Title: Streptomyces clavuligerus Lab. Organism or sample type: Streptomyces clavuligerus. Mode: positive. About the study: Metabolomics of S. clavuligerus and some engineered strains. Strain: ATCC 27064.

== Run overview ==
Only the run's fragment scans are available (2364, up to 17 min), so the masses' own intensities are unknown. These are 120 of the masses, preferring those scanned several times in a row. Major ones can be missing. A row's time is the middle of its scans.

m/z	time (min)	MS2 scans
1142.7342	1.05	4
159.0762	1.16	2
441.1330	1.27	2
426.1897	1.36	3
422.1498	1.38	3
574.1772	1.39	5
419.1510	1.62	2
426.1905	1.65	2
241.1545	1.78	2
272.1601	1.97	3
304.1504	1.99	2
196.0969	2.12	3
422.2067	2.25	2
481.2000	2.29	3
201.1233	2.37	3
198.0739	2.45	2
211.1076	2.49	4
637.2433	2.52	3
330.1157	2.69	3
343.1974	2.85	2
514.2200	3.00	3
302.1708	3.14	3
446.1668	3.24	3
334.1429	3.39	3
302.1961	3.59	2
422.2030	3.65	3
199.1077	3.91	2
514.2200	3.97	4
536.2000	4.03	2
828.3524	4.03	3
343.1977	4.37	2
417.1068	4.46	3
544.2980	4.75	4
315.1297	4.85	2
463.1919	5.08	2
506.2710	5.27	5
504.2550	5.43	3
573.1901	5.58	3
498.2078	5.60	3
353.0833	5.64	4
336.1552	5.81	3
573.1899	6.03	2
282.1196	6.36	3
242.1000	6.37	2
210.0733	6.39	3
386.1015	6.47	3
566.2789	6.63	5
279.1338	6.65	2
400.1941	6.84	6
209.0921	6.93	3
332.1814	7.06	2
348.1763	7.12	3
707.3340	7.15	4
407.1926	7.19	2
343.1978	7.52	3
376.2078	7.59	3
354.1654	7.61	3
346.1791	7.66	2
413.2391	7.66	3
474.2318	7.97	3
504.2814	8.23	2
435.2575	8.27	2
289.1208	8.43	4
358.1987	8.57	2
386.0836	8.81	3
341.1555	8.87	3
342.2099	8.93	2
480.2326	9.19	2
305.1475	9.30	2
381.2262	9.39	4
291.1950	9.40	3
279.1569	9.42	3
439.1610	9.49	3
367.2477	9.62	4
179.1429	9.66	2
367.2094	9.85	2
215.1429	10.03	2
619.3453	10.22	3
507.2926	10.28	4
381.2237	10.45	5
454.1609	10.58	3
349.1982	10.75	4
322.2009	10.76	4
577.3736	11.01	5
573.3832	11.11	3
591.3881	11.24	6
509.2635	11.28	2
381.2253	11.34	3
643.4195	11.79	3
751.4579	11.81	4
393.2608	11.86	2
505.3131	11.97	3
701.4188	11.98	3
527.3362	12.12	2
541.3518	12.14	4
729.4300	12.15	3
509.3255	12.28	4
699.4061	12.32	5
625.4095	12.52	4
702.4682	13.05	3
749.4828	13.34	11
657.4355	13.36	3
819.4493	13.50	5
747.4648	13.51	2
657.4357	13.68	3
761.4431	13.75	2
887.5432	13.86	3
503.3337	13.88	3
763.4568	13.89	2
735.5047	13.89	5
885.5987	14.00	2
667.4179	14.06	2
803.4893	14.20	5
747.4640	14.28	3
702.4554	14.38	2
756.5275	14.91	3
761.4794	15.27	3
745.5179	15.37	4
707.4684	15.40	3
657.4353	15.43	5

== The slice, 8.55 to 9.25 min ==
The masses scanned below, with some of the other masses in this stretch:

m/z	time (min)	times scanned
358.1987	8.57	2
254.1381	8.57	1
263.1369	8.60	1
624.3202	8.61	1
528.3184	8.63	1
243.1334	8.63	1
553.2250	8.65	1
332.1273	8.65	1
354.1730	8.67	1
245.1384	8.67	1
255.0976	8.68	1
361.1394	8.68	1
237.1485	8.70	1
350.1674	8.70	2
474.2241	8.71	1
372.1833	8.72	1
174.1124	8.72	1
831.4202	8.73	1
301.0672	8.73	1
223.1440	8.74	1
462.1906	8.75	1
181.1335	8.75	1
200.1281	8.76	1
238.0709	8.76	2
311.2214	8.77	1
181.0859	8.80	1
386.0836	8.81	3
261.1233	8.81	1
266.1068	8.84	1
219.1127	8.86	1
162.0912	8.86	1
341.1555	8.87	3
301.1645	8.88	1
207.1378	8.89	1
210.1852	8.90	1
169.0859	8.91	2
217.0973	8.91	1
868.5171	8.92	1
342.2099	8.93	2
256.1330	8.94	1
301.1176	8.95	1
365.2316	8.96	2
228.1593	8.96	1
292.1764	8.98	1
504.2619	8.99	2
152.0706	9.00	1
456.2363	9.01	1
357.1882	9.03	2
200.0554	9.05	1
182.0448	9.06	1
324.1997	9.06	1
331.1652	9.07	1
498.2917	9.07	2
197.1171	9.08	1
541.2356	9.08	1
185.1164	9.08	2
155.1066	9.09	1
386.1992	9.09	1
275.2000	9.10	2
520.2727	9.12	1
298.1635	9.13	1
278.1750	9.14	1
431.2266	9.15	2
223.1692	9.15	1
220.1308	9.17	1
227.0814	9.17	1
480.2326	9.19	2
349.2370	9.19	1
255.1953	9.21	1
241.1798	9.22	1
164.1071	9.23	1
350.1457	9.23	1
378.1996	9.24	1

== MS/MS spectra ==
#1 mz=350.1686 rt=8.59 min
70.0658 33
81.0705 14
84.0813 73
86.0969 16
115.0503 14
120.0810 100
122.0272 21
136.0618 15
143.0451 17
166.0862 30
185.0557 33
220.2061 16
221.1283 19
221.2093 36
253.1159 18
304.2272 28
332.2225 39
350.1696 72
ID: Fragments with one fitting formula: 143.0451 C5H7N2O3+, 136.0618 C5H6N5+, 120.0810 C8H10N+, 115.0503 C4H7N2O2+, 86.0969 C5H12N+, 84.0813 C5H10N+, 81.0705 C6H9+. Often a marker: 120.0810 (phenylalanine immonium), 86.0969 (leucine or isoleucine immonium), 84.0813 (lysine or pipecolate immonium); isomers are possible.

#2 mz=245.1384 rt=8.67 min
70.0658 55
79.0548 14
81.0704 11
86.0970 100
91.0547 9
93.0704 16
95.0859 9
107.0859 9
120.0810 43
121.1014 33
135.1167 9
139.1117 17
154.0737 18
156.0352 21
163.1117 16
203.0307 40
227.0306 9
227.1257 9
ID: Fragments with one fitting formula: 139.1117 C9H15O+, 135.1167 C10H15+, 121.1014 C9H13+, 120.0810 C8H10N+, 107.0859 C8H11+, 95.0859 C7H11+, 93.0704 C7H9+, 86.0970 C5H12N+, 81.0704 C6H9+, 79.0548 C6H7+. Often a marker: 120.0810 (phenylalanine immonium), 86.0970 (leucine or isoleucine immonium); isomers are possible.

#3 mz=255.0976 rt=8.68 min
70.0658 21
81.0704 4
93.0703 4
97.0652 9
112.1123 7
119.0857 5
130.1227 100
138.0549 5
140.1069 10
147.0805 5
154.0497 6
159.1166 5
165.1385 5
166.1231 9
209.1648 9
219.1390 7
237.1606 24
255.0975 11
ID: Ion formula C11H15N2O5+; adduct and structure open. A better scan would help confirm this.

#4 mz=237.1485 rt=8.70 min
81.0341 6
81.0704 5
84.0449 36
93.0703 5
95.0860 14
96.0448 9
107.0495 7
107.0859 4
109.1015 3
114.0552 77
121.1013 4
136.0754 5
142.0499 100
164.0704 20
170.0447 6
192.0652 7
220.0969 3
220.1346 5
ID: Tentative composition C14H21O3+. The call may need more than this one scan. Some main peaks are unassigned, so the spectrum may be mixed.

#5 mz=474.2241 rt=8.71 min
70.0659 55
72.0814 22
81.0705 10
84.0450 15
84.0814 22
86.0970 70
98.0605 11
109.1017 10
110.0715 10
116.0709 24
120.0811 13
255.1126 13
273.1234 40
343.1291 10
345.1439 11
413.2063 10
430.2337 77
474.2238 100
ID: Fragments with one fitting formula: 120.0811 C8H10N+, 116.0709 C5H10NO2+, 110.0715 C5H8N3+, 109.1017 C8H13+, 98.0605 C5H8NO+, 86.0970 C5H12N+, 84.0814 C5H10N+, 81.0705 C6H9+. Often a marker: 120.0811 (phenylalanine immonium), 86.0970 (leucine or isoleucine immonium), 84.0814 (lysine or pipecolate immonium); isomers are possible.

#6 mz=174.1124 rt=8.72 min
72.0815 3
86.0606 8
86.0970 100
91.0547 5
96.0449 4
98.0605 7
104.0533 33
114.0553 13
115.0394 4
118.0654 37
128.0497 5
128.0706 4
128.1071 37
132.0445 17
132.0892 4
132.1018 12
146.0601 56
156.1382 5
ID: C8H16NO3+; most likely C8H15NO3 as [M+H]+. No structure assigned.
Candidates for C8H15NO3 [M+H]+, with the chance of each:
  N-acetyl-l-leucine, CC(=O)NC(CC(C)C)C(=O)O 42%
  N-Acetyl-allo-isoleucine, CCC(C)C(NC(C)=O)C(=O)O 16%
  N-acetyl-d-norleucine, CCCCC(NC(C)=O)C(=O)O 5%
  not listed 37%
Annotated peaks:
  m/z 86.0606 C4H8NO+ loss of C4H8O2
  m/z 86.0970 C5H12N+ loss of C3H4O3
  m/z 91.0547 C7H7+
  m/z 98.0605 C5H8NO+ loss of C3H8O2
  m/z 114.0553 C5H8NO2+ loss of C3H8O
  m/z 115.0394 C5H7O3+ loss of C3H9N
  m/z 128.0706 C6H10NO2+ loss of C2H6O
  m/z 128.1071 C7H14NO+ loss of CH2O2
  m/z 132.1018 C6H14NO2+ loss of C2H2O

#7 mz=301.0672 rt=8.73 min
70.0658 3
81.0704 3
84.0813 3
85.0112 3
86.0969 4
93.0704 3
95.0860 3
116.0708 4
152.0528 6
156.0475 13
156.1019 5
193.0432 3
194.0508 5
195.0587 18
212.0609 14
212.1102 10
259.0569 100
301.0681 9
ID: Tentative formulas, best first: C12H17N2O3S2+ 0.58. If right, neutral C12H16N2O3S2, [M+H]+. Assuming C12H17N2O3S2+: fragment formulas: 259.0569 C10H15N2O2S2+, 195.0587 C9H11N2OS+, 156.1019 C8H14NO2+, 156.0475 C7H10NOS+, 152.0528 C8H10NS+, 86.0969 C5H12N+. Mass differences fit C2H2O to 259.0569.

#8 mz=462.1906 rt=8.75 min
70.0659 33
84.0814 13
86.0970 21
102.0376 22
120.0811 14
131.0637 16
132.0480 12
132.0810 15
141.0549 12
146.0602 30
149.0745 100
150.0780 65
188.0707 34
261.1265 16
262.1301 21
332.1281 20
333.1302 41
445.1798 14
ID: Fragments with one fitting formula: 150.0780 C6H8N5+, 141.0549 C7H9O3+, 132.0810 C9H10N+, 120.0811 C8H10N+, 86.0970 C5H12N+, 84.0814 C5H10N+. Often a marker: 86.0970 (leucine or isoleucine immonium); isomers are possible.

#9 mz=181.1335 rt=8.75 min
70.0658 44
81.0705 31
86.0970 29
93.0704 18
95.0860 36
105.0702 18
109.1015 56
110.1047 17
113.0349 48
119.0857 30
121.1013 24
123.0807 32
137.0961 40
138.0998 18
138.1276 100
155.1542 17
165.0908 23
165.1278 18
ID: Tentative composition C10H17N2O+.
Annotated peaks:
  m/z 70.0658 C4H8N+ loss of C6H9NO
  m/z 81.0705 C6H9+ loss of C4H8N2O
  m/z 86.0970 C5H12N+ loss of C5H5NO
  m/z 93.0704 C7H9+ loss of C3H8N2O
  m/z 95.0860 C7H11+ loss of C3H6N2O
  m/z 105.0702 C8H9+ loss of C2H8N2O
  m/z 109.1015 C8H13+ loss of C2H4N2O
  m/z 119.0857 C9H11+ loss of CH6N2O
  m/z 121.1013 C9H13+ loss of CH4N2O
  m/z 123.0807 C8H11O+ loss of C2H6N2
  m/z 137.0961 C9H13O+ loss of CH4N2
  m/z 138.1276 C9H16N+ loss of HNCO

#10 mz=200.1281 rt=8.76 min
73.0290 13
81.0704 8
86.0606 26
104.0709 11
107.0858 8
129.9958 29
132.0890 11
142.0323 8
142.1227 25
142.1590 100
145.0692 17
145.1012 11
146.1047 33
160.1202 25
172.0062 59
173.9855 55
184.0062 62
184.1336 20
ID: C10H18NO3+; most likely C10H17NO3 as [M+H]+. No structure assigned. Some main peaks are unassigned, so the spectrum may be mixed.

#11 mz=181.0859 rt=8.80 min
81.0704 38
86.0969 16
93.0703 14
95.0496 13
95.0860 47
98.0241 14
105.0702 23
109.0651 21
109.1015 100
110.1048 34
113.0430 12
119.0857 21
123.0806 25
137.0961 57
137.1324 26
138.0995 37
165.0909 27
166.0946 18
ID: Mass differences fit CO2 to 137.0961, C3H2O3 to 95.0860. Fragments with one fitting formula: 137.0961 C9H13O+, 123.0806 C8H11O+, 119.0857 C9H11+, 109.1015 C8H13+, 109.0651 C7H9O+, 105.0702 C8H9+, 95.0860 C7H11+, 95.0496 C6H7O+, 93.0703 C7H9+, 81.0704 C6H9+.

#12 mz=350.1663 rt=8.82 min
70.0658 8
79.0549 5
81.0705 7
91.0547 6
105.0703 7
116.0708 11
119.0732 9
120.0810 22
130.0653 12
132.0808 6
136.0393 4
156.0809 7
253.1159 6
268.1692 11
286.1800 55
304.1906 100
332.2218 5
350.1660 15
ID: Fragments with one fitting formula: 156.0809 C11H10N+, 132.0808 C9H10N+, 130.0653 C9H8N+, 120.0810 C8H10N+, 116.0708 C5H10NO2+, 105.0703 C8H9+, 91.0547 C7H7+, 81.0705 C6H9+. Often a marker: 120.0810 (phenylalanine immonium); isomers are possible.

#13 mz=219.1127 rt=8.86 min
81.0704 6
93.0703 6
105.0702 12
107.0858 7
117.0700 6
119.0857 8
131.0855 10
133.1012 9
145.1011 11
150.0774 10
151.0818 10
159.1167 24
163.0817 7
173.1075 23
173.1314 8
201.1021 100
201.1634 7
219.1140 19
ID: Ion formula C12H15N2O2+; adduct and structure open.
Annotated peaks:
  m/z 81.0704 C6H9+ loss of C6H6N2O2
  m/z 93.0703 C7H9+ loss of C5H6N2O2
  m/z 105.0702 C8H9+ loss of C4H6N2O2
  m/z 107.0858 C8H11+ loss of C4H4N2O2
  m/z 117.0700 C9H9+ loss of C3H6N2O2
  m/z 119.0857 C9H11+ loss of C3H4N2O2
  m/z 131.0855 C10H11+ loss of C2H4N2O2
  m/z 133.1012 C10H13+ loss of C2H2N2O2
  m/z 145.1011 C11H13+ loss of CH2N2O2
  m/z 173.1075 C11H13N2+ loss of CH2O2
  m/z 201.1021 C12H13N2O+ loss of H2O
  m/z 219.1140 C12H15N2O2+ precursor

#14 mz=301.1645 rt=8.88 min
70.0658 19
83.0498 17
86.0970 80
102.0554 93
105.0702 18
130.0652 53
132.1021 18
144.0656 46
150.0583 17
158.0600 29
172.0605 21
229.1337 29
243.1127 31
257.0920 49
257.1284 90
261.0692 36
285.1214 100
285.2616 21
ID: Fragments with one fitting formula: 132.1021 C6H14NO2+, 130.0652 C9H8N+, 105.0702 C8H9+, 102.0554 C4H8NO2+, 86.0970 C5H12N+, 83.0498 C5H7O+. Often a marker: 130.0652 (indole methylene), 86.0970 (leucine or isoleucine immonium); isomers are possible.

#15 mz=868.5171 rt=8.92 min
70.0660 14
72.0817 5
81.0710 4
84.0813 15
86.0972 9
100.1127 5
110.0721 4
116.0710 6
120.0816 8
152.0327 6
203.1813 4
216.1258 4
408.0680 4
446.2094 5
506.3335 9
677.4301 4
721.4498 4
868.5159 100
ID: Fragments with one fitting formula: 116.0710 C5H10NO2+, 100.1127 C6H14N+, 84.0813 C5H10N+. Often a marker: 84.0813 (lysine or pipecolate immonium); isomers are possible.

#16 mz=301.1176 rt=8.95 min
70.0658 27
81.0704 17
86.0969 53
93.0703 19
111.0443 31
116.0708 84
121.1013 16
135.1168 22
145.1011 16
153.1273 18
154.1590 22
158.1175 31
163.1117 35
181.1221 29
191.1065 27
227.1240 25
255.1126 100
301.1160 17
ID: Tentative composition C16H17N2O4+. A better scan would help confirm this.
Annotated peaks:
  m/z 70.0658 C4H8N+
  m/z 81.0704 C6H9+
  m/z 93.0703 C7H9+
  m/z 111.0443 C6H7O2+ loss of C10H10N2O2
  m/z 116.0708 C5H10NO2+ loss of C11H7NO2
  m/z 121.1013 C9H13+ loss of C7H4N2O4
  m/z 145.1011 C11H13+ loss of C5H4N2O4
  m/z 191.1065 C12H15O2+ loss of C4H2N2O2
  m/z 255.1126 C15H15N2O2+ loss of CH2O2
  m/z 301.1160 C16H17N2O4+ precursor

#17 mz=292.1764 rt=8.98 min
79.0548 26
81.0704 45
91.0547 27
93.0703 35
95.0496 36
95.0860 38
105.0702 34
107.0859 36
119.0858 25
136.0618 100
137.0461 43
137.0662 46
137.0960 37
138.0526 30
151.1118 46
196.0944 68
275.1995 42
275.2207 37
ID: Fragments with one fitting formula: 137.0461 C5H5N4O+, 136.0618 C5H6N5+, 95.0860 C7H11+, 91.0547 C7H7+, 81.0704 C6H9+, 79.0548 C6H7+. Often a marker: 136.0618 (protonated adenine), 91.0547 (benzyl or tropylium); isomers are possible.

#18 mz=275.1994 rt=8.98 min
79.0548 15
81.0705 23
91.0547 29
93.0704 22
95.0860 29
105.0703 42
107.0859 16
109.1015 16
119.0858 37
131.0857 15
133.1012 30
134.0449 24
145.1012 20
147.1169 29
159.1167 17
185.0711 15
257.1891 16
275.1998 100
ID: Mass differences fit H2O to 257.1891. Fragments with one fitting formula: 159.1167 C12H15+, 147.1169 C11H15+, 145.1012 C11H13+, 133.1012 C10H13+, 131.0857 C10H11+, 119.0858 C9H11+, 109.1015 C8H13+, 107.0859 C8H11+, 105.0703 C8H9+, 95.0860 C7H11+, 93.0704 C7H9+, 91.0547 C7H7+, 81.0705 C6H9+, 79.0548 C6H7+. Often a marker: 91.0547 (benzyl or tropylium); isomers are possible.

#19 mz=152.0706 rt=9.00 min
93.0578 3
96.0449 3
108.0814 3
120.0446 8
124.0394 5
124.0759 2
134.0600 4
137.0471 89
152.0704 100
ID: Ion formula C8H10NO2+; adduct and structure open. Class: Benzene and substituted derivatives.
Annotated peaks:
  m/z 120.0446 C7H6NO+ loss of CH4O
  m/z 124.0394 C6H6NO2+ loss of C2H4
  m/z 134.0600 C8H8NO+ loss of H2O
  m/z 137.0471 C7H7NO2+•
  m/z 152.0704 C8H10NO2+ precursor

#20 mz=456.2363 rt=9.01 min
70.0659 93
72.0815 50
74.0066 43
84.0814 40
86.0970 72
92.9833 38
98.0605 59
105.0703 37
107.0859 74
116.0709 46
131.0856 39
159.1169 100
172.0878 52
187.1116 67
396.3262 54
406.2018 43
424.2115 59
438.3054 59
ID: Mass differences fit CH4O to 424.2115. Fragments with one fitting formula: 159.1169 C12H15+, 131.0856 C10H11+, 116.0709 C5H10NO2+, 107.0859 C8H11+, 105.0703 C8H9+, 98.0605 C5H8NO+, 86.0970 C5H12N+. Often a marker: 86.0970 (leucine or isoleucine immonium); isomers are possible.

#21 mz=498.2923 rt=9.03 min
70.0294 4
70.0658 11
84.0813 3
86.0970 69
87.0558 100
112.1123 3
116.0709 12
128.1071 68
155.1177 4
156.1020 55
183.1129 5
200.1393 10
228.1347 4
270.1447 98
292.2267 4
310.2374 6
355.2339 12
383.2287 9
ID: C23H40N5O7+; most likely C23H39N5O7 as [M+H]+. No structure assigned.
Annotated peaks:
  m/z 70.0294 C3H4NO+
  m/z 70.0658 C4H8N+
  m/z 86.0970 C5H12N+
  m/z 87.0558 C3H7N2O+
  m/z 116.0709 C5H10NO2+
  m/z 128.1071 C7H14NO+
  m/z 156.1020 C8H14NO2+
  m/z 183.1129 C9H15N2O2+
  m/z 200.1393 C9H18N3O2+
  m/z 228.1347 C10H18N3O3+
  m/z 270.1447 C12H20N3O4+
  m/z 310.2374 C18H32NO3+ loss of C5H8N4O4
  m/z 355.2339 C17H31N4O4+ loss of C6H9NO3
  m/z 383.2287 C18H31N4O5+ loss of C5H9NO2

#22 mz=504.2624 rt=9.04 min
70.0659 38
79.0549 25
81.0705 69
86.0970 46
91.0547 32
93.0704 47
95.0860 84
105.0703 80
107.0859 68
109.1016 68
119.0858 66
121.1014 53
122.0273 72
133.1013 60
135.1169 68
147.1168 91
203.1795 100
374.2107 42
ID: C24H42NO8S+; most likely C24H41NO8S as [M+H]+. No structure assigned. Class: Prenol lipids.
Annotated peaks:
  m/z 70.0659 C4H8N+
  m/z 79.0549 C6H7+
  m/z 81.0705 C6H9+
  m/z 86.0970 C5H12N+
  m/z 91.0547 C7H7+
  m/z 93.0704 C7H9+
  m/z 95.0860 C7H11+
  m/z 105.0703 C8H9+
  m/z 107.0859 C8H11+
  m/z 109.1016 C8H13+
  m/z 119.0858 C9H11+
  m/z 121.1014 C9H13+
  m/z 122.0273 C3H8NO2S+
  m/z 133.1013 C10H13+
  m/z 135.1169 C10H15+
  m/z 147.1168 C11H15+
  m/z 203.1795 C15H23+

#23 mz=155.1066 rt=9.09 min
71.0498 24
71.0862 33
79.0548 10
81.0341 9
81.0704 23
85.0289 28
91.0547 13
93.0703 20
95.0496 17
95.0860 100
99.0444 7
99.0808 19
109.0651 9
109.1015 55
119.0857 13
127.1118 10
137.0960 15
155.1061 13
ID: C9H15O2+; most likely C9H14O2 as [M+H]+. No structure assigned.
Candidates for C9H14O2 [M+H]+, with the chance of each:
  5-pent-1-enyloxolan-2-one, CCCC=CC1CCC(=O)O1 7%
  5-(3-methylbut-1-enyl)oxolan-2-one, CC(C)C=CC1CCC(=O)O1 4%
  not listed 89%
Annotated peaks:
  m/z 71.0498 C4H7O+ loss of C5H8O
  m/z 71.0862 C5H11+ loss of C4H4O2
  m/z 79.0548 C6H7+ loss of C3H8O2
  m/z 81.0341 C5H5O+ loss of C4H10O
  m/z 81.0704 C6H9+ loss of C3H6O2
  m/z 85.0289 C4H5O2+ loss of C5H10
  m/z 91.0547 C7H7+
  m/z 93.0703 C7H9+ loss of C2H6O2
  m/z 95.0496 C6H7O+ loss of C3H8O
  m/z 95.0860 C7H11+ loss of C2H4O2
  m/z 99.0444 C5H7O2+ loss of C4H8
  m/z 99.0808 C6H11O+ loss of C3H4O
  m/z 109.0651 C7H9O+ loss of C2H6O
  m/z 109.1015 C8H13+ loss of CH2O2
  m/z 119.0857 C9H11+ loss of 2 H2O
  m/z 127.1118 C8H15O+ loss of CO
  m/z 137.0960 C9H13O+ loss of H2O
  m/z 155.1061 C9H15O2+ precursor

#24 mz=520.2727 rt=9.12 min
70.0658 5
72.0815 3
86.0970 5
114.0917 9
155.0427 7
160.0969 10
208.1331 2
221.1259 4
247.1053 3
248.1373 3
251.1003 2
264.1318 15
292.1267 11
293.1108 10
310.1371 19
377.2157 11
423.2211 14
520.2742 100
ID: Elutes with scan 21, and together they fit one molecule, C23H39N5O7, as [M+H]+ there and [M+Na]+ here. So this ion is probably C23H39N5NaO7+.
Annotated peaks:
  m/z 70.0658 C4H8N+
  m/z 72.0815 C4H10N+
  m/z 86.0970 C5H12N+
  m/z 114.0917 C6H12NO+
  m/z 155.0427 C4H8N2NaO3+
  m/z 160.0969 C7H14NO3+
  m/z 208.1331 C12H18NO2+
  m/z 221.1259 C10H18N2NaO2+
  m/z 247.1053 C11H16N2NaO3+
  m/z 248.1373 C11H19N3NaO2+
  m/z 251.1003 C10H16N2NaO4+
  m/z 264.1318 C11H19N3NaO3+
  m/z 292.1267 C12H19N3NaO4+
  m/z 293.1108 C12H18N2NaO5+
  m/z 310.1371 C12H21N3NaO5+
  m/z 377.2157 C17H30N4NaO4+ loss of C6H9NO3
  m/z 423.2211 C18H32N4NaO6+ loss of C5H7NO
  m/z 520.2742 C23H39N5NaO7+ precursor

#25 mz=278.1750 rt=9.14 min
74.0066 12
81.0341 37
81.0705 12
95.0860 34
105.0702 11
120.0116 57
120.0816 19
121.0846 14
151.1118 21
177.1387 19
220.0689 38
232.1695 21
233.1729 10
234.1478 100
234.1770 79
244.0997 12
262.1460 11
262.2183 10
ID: C16H24NO3+; most likely C16H23NO3 as [M+H]+. No structure assigned.

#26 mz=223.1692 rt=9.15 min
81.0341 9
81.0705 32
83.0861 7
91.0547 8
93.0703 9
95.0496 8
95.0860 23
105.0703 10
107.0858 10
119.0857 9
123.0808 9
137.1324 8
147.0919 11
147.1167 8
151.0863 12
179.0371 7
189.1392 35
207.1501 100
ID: Tentative composition C14H23O2+. Some main peaks are unassigned, so the spectrum may be mixed.

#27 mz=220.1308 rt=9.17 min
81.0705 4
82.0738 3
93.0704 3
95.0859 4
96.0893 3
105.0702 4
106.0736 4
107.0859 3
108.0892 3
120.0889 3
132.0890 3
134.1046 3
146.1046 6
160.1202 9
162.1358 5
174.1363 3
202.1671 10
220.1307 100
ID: Fragments with one fitting formula: 107.0859 C8H11+, 95.0859 C7H11+, 93.0704 C7H9+, 81.0705 C6H9+.

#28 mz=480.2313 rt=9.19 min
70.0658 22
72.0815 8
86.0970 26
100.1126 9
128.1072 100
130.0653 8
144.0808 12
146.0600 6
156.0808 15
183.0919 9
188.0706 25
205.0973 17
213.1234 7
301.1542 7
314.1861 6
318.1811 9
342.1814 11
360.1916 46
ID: Tentative formulas, best first: C27H34N3O3S+ 0.39; C21H35N3NaO8+ 0.15. Fragments with one fitting formula: 156.0808 C11H10N+, 144.0808 C10H10N+, 130.0653 C9H8N+, 128.1072 C7H14NO+, 100.1126 C6H14N+, 86.0970 C5H12N+.

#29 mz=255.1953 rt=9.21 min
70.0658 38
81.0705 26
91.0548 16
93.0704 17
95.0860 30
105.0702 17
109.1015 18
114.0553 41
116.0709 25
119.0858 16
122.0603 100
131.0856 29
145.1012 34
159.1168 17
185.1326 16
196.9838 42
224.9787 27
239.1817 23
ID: Fragments with one fitting formula: 109.1015 C8H13+, 95.0860 C7H11+, 93.0704 C7H9+, 81.0705 C6H9+.

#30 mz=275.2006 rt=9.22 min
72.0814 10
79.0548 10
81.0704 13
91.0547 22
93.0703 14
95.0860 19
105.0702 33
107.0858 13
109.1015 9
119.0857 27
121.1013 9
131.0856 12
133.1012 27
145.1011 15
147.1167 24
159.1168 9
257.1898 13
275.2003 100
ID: Ion formula C18H27O2+; adduct and structure open. Class: Fatty Acyls.
Annotated peaks:
  m/z 79.0548 C6H7+ loss of C12H20O2
  m/z 81.0704 C6H9+ loss of C12H18O2
  m/z 91.0547 C7H7+ loss of C11H20O2
  m/z 93.0703 C7H9+ loss of C11H18O2
  m/z 95.0860 C7H11+ loss of C11H16O2
  m/z 105.0702 C8H9+ loss of C10H18O2
  m/z 107.0858 C8H11+ loss of C10H16O2
  m/z 109.1015 C8H13+ loss of C10H14O2
  m/z 119.0857 C9H11+ loss of C9H16O2
  m/z 121.1013 C9H13+ loss of C9H14O2
  m/z 131.0856 C10H11+ loss of C8H16O2
  m/z 133.1012 C10H13+ loss of C8H14O2
  m/z 145.1011 C11H13+ loss of C7H14O2
  m/z 147.1167 C11H15+ loss of C7H12O2
  m/z 159.1168 C12H15+ loss of C6H12O2
  m/z 257.1898 C18H25O+ loss of H2O
  m/z 275.2003 C18H27O2+ precursor

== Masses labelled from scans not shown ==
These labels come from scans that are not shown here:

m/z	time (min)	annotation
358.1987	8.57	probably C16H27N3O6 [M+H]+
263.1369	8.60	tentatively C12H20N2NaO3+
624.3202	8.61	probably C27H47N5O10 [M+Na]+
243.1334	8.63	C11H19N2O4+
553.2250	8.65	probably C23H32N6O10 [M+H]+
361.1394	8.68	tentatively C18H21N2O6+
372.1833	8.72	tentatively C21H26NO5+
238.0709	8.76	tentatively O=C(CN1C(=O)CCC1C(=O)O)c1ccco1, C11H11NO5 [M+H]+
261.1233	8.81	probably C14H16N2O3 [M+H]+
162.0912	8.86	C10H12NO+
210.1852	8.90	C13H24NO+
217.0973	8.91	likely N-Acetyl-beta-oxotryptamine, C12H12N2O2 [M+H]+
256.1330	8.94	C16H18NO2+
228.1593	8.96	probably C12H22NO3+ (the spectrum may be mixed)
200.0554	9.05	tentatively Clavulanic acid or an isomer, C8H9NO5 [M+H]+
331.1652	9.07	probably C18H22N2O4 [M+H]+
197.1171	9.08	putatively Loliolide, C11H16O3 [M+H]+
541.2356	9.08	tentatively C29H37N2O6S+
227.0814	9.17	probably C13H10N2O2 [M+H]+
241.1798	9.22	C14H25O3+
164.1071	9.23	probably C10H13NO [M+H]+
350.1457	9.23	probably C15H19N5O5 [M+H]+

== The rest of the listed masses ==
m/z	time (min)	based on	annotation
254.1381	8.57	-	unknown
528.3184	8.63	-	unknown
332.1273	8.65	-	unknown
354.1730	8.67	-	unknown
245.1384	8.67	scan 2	unknown
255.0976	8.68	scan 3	probably C11H15N2O5+
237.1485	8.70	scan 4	tentatively C14H21O3+ (the spectrum may be mixed)
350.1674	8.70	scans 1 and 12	unknown
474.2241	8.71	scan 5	unknown
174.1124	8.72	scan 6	probably C8H15NO3 [M+H]+
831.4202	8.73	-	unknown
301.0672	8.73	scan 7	unknown
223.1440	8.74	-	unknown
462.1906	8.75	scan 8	unknown
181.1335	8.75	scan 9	tentatively C10H17N2O+
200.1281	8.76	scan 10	probably C10H17NO3 [M+H]+ (the spectrum may be mixed)
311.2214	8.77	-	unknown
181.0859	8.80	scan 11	unknown
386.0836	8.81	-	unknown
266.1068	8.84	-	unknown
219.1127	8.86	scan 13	C12H15N2O2+
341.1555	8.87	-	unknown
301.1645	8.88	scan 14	unknown
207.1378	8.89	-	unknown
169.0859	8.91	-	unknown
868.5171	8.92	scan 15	unknown
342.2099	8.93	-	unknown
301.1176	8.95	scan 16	tentatively C16H17N2O4+
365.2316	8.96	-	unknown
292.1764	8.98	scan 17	unknown
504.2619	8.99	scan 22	probably C24H41NO8S [M+H]+
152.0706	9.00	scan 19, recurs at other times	C8H10NO2+ (perhaps background, or a peak's tail)
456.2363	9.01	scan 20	unknown
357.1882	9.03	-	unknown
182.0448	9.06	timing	probably [M+H-H2O]+ of the molecule that gives 200.0554 (tentatively Clavulanic acid or an isomer)
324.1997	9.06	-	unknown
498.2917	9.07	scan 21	probably C23H39N5O7 [M+H]+
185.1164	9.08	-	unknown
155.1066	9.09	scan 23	probably C9H14O2 [M+H]+
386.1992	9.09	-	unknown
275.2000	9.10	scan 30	C18H27O2+
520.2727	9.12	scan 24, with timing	probably [M+Na]+ of the molecule that gives 498.2917 (C23H39N5O7)
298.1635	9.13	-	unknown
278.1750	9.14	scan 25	probably C16H23NO3 [M+H]+
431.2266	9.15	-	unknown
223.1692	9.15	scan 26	tentatively C14H23O2+ (the spectrum may be mixed)
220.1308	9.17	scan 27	unknown
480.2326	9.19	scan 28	unknown
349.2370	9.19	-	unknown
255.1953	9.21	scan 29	unknown
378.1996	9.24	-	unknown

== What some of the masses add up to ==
- At 9.05 min, 2 masses probably come from one molecule, tentatively Clavulanic acid or an isomer (C8H9NO5): 200.0554 [M+H]+ and 182.0448 [M+H-H2O]+.
- At 9.07 min, 2 masses probably come from one molecule, C23H39N5O7: 498.2917 [M+H]+ and 520.2727 [M+Na]+.